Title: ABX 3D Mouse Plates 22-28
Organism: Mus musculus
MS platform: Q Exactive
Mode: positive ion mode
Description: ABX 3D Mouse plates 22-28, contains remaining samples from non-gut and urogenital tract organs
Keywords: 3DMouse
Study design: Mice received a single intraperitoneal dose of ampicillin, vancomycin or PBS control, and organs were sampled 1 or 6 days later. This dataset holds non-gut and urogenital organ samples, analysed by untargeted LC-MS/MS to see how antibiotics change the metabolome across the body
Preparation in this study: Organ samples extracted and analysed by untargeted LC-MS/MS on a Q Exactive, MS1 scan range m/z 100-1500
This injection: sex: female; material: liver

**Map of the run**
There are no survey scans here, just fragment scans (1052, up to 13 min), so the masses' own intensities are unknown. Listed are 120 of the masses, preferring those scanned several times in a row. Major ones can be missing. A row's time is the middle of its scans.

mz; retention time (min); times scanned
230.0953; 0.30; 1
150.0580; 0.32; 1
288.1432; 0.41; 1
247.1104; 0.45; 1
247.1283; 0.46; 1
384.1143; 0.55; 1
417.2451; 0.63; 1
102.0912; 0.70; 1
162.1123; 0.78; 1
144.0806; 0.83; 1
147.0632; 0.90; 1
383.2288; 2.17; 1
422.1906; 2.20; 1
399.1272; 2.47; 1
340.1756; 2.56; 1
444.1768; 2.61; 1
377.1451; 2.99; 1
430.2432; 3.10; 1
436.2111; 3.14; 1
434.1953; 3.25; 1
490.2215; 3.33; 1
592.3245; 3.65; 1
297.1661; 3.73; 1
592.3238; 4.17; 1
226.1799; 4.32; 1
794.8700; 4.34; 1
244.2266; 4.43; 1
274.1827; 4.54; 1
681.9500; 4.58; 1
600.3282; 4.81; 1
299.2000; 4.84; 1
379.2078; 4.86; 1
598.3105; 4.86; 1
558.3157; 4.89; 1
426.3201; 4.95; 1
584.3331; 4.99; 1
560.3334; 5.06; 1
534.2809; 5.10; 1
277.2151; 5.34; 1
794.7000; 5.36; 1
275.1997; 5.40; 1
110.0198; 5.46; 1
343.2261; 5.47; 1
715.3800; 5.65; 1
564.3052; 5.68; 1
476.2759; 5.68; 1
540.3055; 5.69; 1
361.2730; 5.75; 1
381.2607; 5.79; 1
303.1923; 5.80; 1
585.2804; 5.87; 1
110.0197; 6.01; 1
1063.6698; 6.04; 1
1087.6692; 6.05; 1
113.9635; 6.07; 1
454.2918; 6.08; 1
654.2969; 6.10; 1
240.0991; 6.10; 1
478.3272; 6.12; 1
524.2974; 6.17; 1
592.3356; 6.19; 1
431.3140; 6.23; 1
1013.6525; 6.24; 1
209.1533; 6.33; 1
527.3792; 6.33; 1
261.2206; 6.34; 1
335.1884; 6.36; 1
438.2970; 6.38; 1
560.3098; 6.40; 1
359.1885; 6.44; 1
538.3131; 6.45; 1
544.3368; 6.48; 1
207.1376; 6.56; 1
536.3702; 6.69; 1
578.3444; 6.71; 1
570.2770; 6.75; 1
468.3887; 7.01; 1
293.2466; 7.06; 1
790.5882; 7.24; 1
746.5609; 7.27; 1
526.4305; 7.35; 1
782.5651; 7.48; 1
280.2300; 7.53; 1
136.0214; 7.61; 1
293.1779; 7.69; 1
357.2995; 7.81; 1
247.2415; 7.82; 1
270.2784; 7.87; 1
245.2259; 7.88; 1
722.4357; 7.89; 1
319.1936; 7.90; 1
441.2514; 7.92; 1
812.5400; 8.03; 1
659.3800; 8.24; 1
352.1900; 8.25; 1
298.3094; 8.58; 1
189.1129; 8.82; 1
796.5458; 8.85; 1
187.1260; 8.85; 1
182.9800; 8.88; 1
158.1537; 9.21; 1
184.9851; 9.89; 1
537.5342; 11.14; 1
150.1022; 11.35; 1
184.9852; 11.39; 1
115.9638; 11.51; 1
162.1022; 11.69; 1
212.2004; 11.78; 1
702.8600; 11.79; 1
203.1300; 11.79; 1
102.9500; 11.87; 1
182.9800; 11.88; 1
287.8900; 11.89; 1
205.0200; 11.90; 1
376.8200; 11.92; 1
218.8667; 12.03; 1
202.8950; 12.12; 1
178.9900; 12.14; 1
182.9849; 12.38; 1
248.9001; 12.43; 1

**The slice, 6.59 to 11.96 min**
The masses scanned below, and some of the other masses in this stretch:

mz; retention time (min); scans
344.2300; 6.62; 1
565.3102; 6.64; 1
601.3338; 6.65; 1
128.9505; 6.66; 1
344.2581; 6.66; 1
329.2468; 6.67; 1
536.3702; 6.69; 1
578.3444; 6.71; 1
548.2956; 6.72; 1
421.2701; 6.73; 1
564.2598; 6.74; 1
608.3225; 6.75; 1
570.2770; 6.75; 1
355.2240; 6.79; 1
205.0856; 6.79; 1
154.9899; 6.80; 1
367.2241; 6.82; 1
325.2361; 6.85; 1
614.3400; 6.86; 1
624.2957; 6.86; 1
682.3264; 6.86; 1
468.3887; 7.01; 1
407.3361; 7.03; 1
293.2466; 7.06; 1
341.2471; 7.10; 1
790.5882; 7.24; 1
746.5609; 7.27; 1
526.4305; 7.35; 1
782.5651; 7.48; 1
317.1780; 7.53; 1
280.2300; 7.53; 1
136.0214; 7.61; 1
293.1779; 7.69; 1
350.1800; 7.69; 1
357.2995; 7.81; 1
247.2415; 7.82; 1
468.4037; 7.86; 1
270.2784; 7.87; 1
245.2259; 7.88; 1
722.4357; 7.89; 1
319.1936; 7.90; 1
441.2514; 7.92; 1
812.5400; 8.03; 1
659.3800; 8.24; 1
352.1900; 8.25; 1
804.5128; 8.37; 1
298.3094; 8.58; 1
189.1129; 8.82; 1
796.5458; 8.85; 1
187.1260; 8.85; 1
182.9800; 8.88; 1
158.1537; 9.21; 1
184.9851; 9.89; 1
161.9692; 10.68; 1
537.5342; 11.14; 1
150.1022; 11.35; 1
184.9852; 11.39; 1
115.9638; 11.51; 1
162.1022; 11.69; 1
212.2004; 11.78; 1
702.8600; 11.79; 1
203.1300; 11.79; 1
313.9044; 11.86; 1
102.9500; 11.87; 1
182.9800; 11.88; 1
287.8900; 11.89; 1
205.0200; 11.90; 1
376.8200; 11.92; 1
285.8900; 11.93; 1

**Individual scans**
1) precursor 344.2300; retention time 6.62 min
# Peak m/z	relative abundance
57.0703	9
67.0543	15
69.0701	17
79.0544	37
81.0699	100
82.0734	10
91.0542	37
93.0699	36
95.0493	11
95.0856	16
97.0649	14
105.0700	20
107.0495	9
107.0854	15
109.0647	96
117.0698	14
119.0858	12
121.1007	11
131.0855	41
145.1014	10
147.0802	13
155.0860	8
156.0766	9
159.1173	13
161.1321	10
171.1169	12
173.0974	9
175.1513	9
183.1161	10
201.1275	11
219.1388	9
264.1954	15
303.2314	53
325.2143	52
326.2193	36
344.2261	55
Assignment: Mass differences fit H2O to 326.2193. Small ions: 161.1321 C12H17+, 159.1173 C12H15+, 156.0766 C6H10N3O2+, 145.1014 C11H13+, 131.0855 C10H11+, 121.1007 C9H13+, 119.0858 C9H11+, 117.0698 C9H9+, 109.0647 C7H9O+, 107.0854 C8H11+, 107.0495 C7H7O+, 105.0700 C8H9+, 97.0649 C6H9O+, 95.0856 C7H11+, 95.0493 C6H7O+, 93.0699 C7H9+, 91.0542 C7H7+, 81.0699 C6H9+, 79.0544 C6H7+, 69.0701 C5H9+, 67.0543 C5H7+, 57.0703 C4H9+. Formula: undetermined. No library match.

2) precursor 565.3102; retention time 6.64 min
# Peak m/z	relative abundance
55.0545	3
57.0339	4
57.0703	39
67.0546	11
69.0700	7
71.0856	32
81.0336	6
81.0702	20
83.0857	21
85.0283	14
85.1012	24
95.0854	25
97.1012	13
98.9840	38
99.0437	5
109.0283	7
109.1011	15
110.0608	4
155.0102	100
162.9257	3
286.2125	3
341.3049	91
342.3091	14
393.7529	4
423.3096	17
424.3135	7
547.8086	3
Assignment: Likely the lipid LPI 18:0 (C27H53O12P, [M+H-2H2O]+).
Peak formulas, by exact mass: 57.0339: C3H5O+; 57.0703: C4H9+; 67.0546: C5H7+; 69.0700: C5H9+; 71.0856: C5H11+; 81.0336: C5H5O+; 81.0702: C6H9+; 83.0857: C6H11+; 85.0283: C4H5O2+; 85.1012: C6H13+; 95.0854: C7H11+; 97.1012: C7H13+; 98.9840: H4O4P+; 99.0437: C5H7O2+; 109.0283: C6H5O2+; 109.1011: C8H13+; 155.0102: C3H8O5P+; 341.3049: C21H41O3+; 423.3096: C25H43O5+

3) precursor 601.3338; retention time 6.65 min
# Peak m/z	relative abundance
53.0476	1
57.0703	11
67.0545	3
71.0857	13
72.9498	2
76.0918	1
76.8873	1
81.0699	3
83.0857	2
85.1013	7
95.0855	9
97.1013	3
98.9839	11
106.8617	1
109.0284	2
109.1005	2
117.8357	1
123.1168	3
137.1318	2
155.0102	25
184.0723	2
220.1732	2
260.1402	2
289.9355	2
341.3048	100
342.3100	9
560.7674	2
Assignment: Likely the lipid LPI 18:0 (C27H53O12P, [M+H]+).
Peak formulas, by exact mass: 57.0703: C4H9+; 71.0857: C5H11+; 85.1013: C6H13+; 95.0855: C7H11+; 98.9839: H4O4P+; 155.0102: C3H8O5P+; 341.3048: C21H41O3+

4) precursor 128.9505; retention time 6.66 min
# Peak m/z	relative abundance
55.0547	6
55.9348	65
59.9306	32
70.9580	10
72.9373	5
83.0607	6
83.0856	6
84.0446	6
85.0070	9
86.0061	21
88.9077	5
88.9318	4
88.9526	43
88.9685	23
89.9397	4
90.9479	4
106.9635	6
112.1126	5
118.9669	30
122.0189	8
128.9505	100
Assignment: Reads as inorganic or metal-containing ion.

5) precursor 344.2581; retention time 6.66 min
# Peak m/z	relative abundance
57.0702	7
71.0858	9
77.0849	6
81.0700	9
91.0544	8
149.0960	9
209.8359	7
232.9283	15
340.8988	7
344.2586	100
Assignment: Tentative composition C22H34NO2+.
Peak formulas, by exact mass: 57.0702: C4H9+; 71.0858: C5H11+; 81.0700: C6H9+; 91.0544: C7H7+; 149.0960: C10H13O+; 344.2586: precursor

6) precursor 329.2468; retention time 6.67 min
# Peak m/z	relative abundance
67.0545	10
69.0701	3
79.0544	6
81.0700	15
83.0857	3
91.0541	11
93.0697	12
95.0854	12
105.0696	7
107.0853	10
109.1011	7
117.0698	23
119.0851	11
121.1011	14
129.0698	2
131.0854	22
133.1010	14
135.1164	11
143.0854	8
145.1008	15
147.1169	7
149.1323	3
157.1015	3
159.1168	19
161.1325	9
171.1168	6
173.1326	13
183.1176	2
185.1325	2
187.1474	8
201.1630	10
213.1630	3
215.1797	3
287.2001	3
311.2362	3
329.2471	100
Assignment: Likely the lipid FA 22:5;O (C22H34O3, [M+H-H2O]+).
Peak formulas, by exact mass: 67.0545: C5H7+; 69.0701: C5H9+; 79.0544: C6H7+; 81.0700: C6H9+; 83.0857: C6H11+; 91.0541: C7H7+; 93.0697: C7H9+; 95.0854: C7H11+; 105.0696: C8H9+; 107.0853: C8H11+; 109.1011: C8H13+; 117.0698: C9H9+; 119.0851: C9H11+; 121.1011: C9H13+; 129.0698: C10H9+; 131.0854: C10H11+; 133.1010: C10H13+; 135.1164: C10H15+; 143.0854: C11H11+; 145.1008: C11H13+; 147.1169: C11H15+; 149.1323: C11H17+; 157.1015: C12H13+; 159.1168: C12H15+; 161.1325: C12H17+; 171.1168: C13H15+; 173.1326: C13H17+; 183.1176: C14H15+; 185.1325: C14H17+; 187.1474: C14H19+; 201.1630: C15H21+; 213.1630: C16H21+; 215.1797: C16H23+; 287.2001: C19H27O2+ (loss of C3H6); 311.2362: C22H31O+ (loss of H2O); 329.2471: precursor

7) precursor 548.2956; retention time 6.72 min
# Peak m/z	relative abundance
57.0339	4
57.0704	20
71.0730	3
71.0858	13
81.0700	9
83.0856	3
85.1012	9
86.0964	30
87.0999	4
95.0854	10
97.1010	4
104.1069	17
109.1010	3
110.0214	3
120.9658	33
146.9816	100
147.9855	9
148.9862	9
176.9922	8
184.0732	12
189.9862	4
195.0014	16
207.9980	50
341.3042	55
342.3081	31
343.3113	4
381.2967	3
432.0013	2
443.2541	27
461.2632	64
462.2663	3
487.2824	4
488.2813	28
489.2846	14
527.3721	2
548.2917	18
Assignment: A weak lead: LPS 18:0, C24H48NO9P, [M+Na]+.
Peak formulas, by exact mass: 57.0339: C3H5O+; 57.0704: C4H9+; 71.0858: C5H11+; 81.0700: C6H9+; 85.1012: C6H13+; 86.0964: C5H12N+; 95.0854: C7H11+; 97.1010: C7H13+; 104.1069: C5H14NO+; 146.9816: C2H5NaO4P+; 176.9922: C3H7NaO5P+; 207.9980: C3H8NNaO6P+; 341.3042: C21H41O3+; 461.2632: C21H43NaO7P+ (loss of C3H5NO2); 548.2917: precursor

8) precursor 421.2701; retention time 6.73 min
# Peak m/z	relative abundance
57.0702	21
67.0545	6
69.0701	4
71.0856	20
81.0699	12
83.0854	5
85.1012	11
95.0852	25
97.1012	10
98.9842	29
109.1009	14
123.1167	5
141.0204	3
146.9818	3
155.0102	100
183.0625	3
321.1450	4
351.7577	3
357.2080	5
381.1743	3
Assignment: Tentative composition C23H42KO4+. This ion alone may not settle the call.
Peak formulas, by exact mass: 57.0702: C4H9+; 67.0545: C5H7+; 69.0701: C5H9+; 71.0856: C5H11+; 81.0699: C6H9+; 83.0854: C6H11+; 85.1012: C6H13+; 95.0852: C7H11+; 97.1012: C7H13+; 98.9842: C2H4KO2+; 109.1009: C8H13+; 123.1167: C9H15+; 155.0102: C5H8KO3+

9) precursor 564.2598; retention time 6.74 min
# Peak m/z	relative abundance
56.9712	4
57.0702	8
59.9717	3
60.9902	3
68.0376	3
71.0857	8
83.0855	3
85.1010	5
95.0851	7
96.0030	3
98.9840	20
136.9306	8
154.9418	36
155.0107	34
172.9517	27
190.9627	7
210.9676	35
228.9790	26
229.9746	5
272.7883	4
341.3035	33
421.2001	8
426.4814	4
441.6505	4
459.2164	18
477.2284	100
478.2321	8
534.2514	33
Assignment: Small ions: 95.0851 C7H11+, 85.1010 C6H13+, 71.0857 C5H11+, 57.0702 C4H9+. Formula: undetermined. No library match.

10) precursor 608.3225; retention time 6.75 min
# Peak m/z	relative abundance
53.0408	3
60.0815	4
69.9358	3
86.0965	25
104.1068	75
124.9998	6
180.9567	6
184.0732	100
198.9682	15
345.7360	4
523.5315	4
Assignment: Small ions: 104.1068 C5H14NO+, 86.0965 C5H12N+. Formula: undetermined. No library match.

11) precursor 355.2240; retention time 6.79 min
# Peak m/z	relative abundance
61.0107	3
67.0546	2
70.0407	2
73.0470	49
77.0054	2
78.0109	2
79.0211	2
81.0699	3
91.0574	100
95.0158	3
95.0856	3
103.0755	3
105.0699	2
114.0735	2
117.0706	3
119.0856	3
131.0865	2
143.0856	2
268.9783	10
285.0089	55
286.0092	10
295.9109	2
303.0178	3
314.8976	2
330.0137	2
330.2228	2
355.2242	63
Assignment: Composition C21H32NaO3+; not identified further. This ion alone may not settle the call. Some main peaks are unassigned, so the spectrum may be mixed.

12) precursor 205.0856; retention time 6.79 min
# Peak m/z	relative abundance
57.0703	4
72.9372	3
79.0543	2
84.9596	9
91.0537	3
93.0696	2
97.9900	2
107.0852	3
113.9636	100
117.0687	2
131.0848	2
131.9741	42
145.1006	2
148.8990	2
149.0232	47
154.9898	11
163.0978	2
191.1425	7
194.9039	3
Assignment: Composition C12H13O3+; not identified further. Some main peaks are unassigned, so the spectrum may be mixed.

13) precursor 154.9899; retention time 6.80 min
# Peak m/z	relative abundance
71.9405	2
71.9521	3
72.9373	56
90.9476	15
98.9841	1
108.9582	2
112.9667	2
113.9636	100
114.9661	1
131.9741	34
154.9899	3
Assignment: Reads as inorganic or metal-containing ion.

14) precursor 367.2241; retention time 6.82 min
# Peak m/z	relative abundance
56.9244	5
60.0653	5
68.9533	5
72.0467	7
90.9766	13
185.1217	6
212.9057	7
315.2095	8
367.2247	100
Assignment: Composition C22H32NaO3+; not identified further. This ion alone may not settle the call.

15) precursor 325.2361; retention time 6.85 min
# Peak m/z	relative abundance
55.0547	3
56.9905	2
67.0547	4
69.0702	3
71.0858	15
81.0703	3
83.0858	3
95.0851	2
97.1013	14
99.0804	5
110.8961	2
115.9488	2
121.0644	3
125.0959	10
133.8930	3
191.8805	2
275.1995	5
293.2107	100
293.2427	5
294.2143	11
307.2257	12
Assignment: A weak lead: FA 18:3;O2 methyl ester, C19H32O4, [M+H]+.
Peak formulas, by exact mass: 67.0547: C5H7+; 71.0858: C5H11+; 97.1013: C7H13+; 99.0804: C6H11O+; 125.0959: C8H13O+; 275.1995: C18H27O2+; 293.2107: C18H29O3+ (loss of CH4O); 307.2257: C19H31O3+ (loss of H2O)

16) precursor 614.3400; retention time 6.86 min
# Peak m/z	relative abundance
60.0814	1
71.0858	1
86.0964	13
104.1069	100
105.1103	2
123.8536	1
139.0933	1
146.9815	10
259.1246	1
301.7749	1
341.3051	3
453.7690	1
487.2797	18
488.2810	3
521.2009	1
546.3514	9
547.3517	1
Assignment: Small ions: 104.1069 C5H14NO+, 86.0964 C5H12N+. Formula: undetermined. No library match.

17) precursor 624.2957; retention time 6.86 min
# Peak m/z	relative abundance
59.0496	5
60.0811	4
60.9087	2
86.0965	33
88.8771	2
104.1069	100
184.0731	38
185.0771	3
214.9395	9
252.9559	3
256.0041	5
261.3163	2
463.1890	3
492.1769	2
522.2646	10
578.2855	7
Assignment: Small ions: 104.1069 C5H14NO+, 86.0965 C5H12N+. Formula: undetermined. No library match.

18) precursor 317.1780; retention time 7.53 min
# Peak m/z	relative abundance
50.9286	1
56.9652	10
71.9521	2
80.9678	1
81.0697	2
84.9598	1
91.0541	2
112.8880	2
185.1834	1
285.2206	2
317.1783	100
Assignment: Small ions: 91.0541 C7H7+, 81.0697 C6H9+. Formula: undetermined. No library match.

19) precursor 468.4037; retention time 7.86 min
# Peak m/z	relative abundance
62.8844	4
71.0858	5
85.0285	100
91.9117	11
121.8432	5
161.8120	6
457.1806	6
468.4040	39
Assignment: Tentative composition C28H54NO4+.
Peak formulas, by exact mass: 71.0858: C5H11+; 85.0285: C4H5O2+; 468.4040: precursor

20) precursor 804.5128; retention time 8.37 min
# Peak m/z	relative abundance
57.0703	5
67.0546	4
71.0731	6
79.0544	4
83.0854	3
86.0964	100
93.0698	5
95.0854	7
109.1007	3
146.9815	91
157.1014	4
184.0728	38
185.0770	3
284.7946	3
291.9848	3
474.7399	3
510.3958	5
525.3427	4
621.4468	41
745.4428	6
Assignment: Small ions: 95.0854 C7H11+, 86.0964 C5H12N+, 57.0703 C4H9+. Formula: undetermined. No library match.

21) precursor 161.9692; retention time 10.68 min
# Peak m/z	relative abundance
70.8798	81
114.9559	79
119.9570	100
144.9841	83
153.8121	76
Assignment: Reads as inorganic or metal-containing ion.

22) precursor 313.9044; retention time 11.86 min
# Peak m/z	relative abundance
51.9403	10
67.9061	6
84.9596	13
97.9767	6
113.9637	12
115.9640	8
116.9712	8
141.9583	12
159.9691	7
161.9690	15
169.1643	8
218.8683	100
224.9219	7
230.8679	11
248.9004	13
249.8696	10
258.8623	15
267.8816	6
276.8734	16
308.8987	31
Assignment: Reads as inorganic or metal-containing ion.

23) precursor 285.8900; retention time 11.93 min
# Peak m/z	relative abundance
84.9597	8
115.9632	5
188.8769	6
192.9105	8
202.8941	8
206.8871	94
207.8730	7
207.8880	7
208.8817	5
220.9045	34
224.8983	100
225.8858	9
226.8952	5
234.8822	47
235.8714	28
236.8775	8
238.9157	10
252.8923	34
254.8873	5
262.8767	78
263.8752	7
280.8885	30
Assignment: Reads as inorganic or metal-containing ion.

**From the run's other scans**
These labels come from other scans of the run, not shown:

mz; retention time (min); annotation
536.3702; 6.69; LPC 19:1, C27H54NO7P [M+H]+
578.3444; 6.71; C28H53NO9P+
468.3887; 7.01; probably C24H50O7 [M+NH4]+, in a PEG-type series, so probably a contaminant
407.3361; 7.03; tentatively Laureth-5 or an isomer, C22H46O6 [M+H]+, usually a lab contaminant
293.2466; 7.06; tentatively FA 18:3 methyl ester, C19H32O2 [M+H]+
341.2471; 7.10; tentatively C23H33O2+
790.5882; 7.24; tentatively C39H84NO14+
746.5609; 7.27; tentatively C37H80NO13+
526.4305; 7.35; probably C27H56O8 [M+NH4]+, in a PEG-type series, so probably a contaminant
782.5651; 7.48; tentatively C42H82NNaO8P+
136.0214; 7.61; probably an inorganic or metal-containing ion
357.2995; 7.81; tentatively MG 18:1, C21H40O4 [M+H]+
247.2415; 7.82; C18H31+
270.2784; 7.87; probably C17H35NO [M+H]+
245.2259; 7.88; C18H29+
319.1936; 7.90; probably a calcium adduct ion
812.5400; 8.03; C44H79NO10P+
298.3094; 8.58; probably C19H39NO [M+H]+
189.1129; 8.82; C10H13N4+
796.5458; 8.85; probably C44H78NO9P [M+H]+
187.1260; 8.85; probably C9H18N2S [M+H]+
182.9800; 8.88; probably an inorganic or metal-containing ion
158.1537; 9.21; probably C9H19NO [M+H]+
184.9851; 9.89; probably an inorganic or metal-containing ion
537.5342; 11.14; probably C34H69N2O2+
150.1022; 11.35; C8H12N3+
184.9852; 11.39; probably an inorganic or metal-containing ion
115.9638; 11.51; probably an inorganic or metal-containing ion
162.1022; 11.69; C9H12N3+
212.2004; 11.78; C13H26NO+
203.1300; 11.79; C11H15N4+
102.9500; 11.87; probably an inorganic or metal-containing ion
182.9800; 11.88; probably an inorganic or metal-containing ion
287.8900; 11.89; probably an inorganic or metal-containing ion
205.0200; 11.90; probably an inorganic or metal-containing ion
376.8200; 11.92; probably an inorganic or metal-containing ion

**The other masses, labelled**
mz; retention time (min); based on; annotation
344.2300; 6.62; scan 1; unlabelled
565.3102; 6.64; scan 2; likely LPI 18:0, C27H53O12P [M+H-2H2O]+
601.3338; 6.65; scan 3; likely LPI 18:0, C27H53O12P [M+H]+
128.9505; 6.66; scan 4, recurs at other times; probably an inorganic or metal-containing ion (perhaps background, or a peak's tail)
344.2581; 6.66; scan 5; tentatively C22H34NO2+
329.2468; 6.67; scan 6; likely FA 22:5;O, C22H34O3 [M+H-H2O]+
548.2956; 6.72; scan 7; tentatively LPS 18:0, C24H48NO9P [M+Na]+
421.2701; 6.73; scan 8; tentatively C23H42KO4+
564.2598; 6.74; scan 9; unlabelled
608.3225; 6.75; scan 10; unlabelled
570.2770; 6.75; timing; probably [M+2Na-H]+ of the molecule that gives 548.2956 (tentatively LPS 18:0)
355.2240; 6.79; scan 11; probably C21H32NaO3+ (the spectrum may be mixed)
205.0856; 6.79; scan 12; probably C12H13O3+ (the spectrum may be mixed)
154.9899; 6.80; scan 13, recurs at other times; probably an inorganic or metal-containing ion (perhaps background, or a peak's tail)
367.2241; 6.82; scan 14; probably C22H32NaO3+
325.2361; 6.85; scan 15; tentatively FA 18:3;O2 methyl ester, C19H32O4 [M+H]+
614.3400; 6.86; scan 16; unlabelled
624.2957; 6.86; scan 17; unlabelled
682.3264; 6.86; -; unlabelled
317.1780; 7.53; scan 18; unlabelled
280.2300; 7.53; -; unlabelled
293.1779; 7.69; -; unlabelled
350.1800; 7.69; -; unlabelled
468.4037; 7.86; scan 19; tentatively C28H54NO4+
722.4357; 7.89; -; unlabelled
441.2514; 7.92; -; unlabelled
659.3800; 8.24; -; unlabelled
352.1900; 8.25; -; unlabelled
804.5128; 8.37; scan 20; unlabelled
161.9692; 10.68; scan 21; probably an inorganic or metal-containing ion
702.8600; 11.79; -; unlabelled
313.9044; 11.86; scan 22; probably an inorganic or metal-containing ion
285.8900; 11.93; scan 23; probably an inorganic or metal-containing ion

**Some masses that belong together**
- At 6.72 min, 2 masses probably come from one molecule, tentatively LPS 18:0 (C24H48NO9P): 548.2956 [M+Na]+ and 570.2770 [M+2Na-H]+.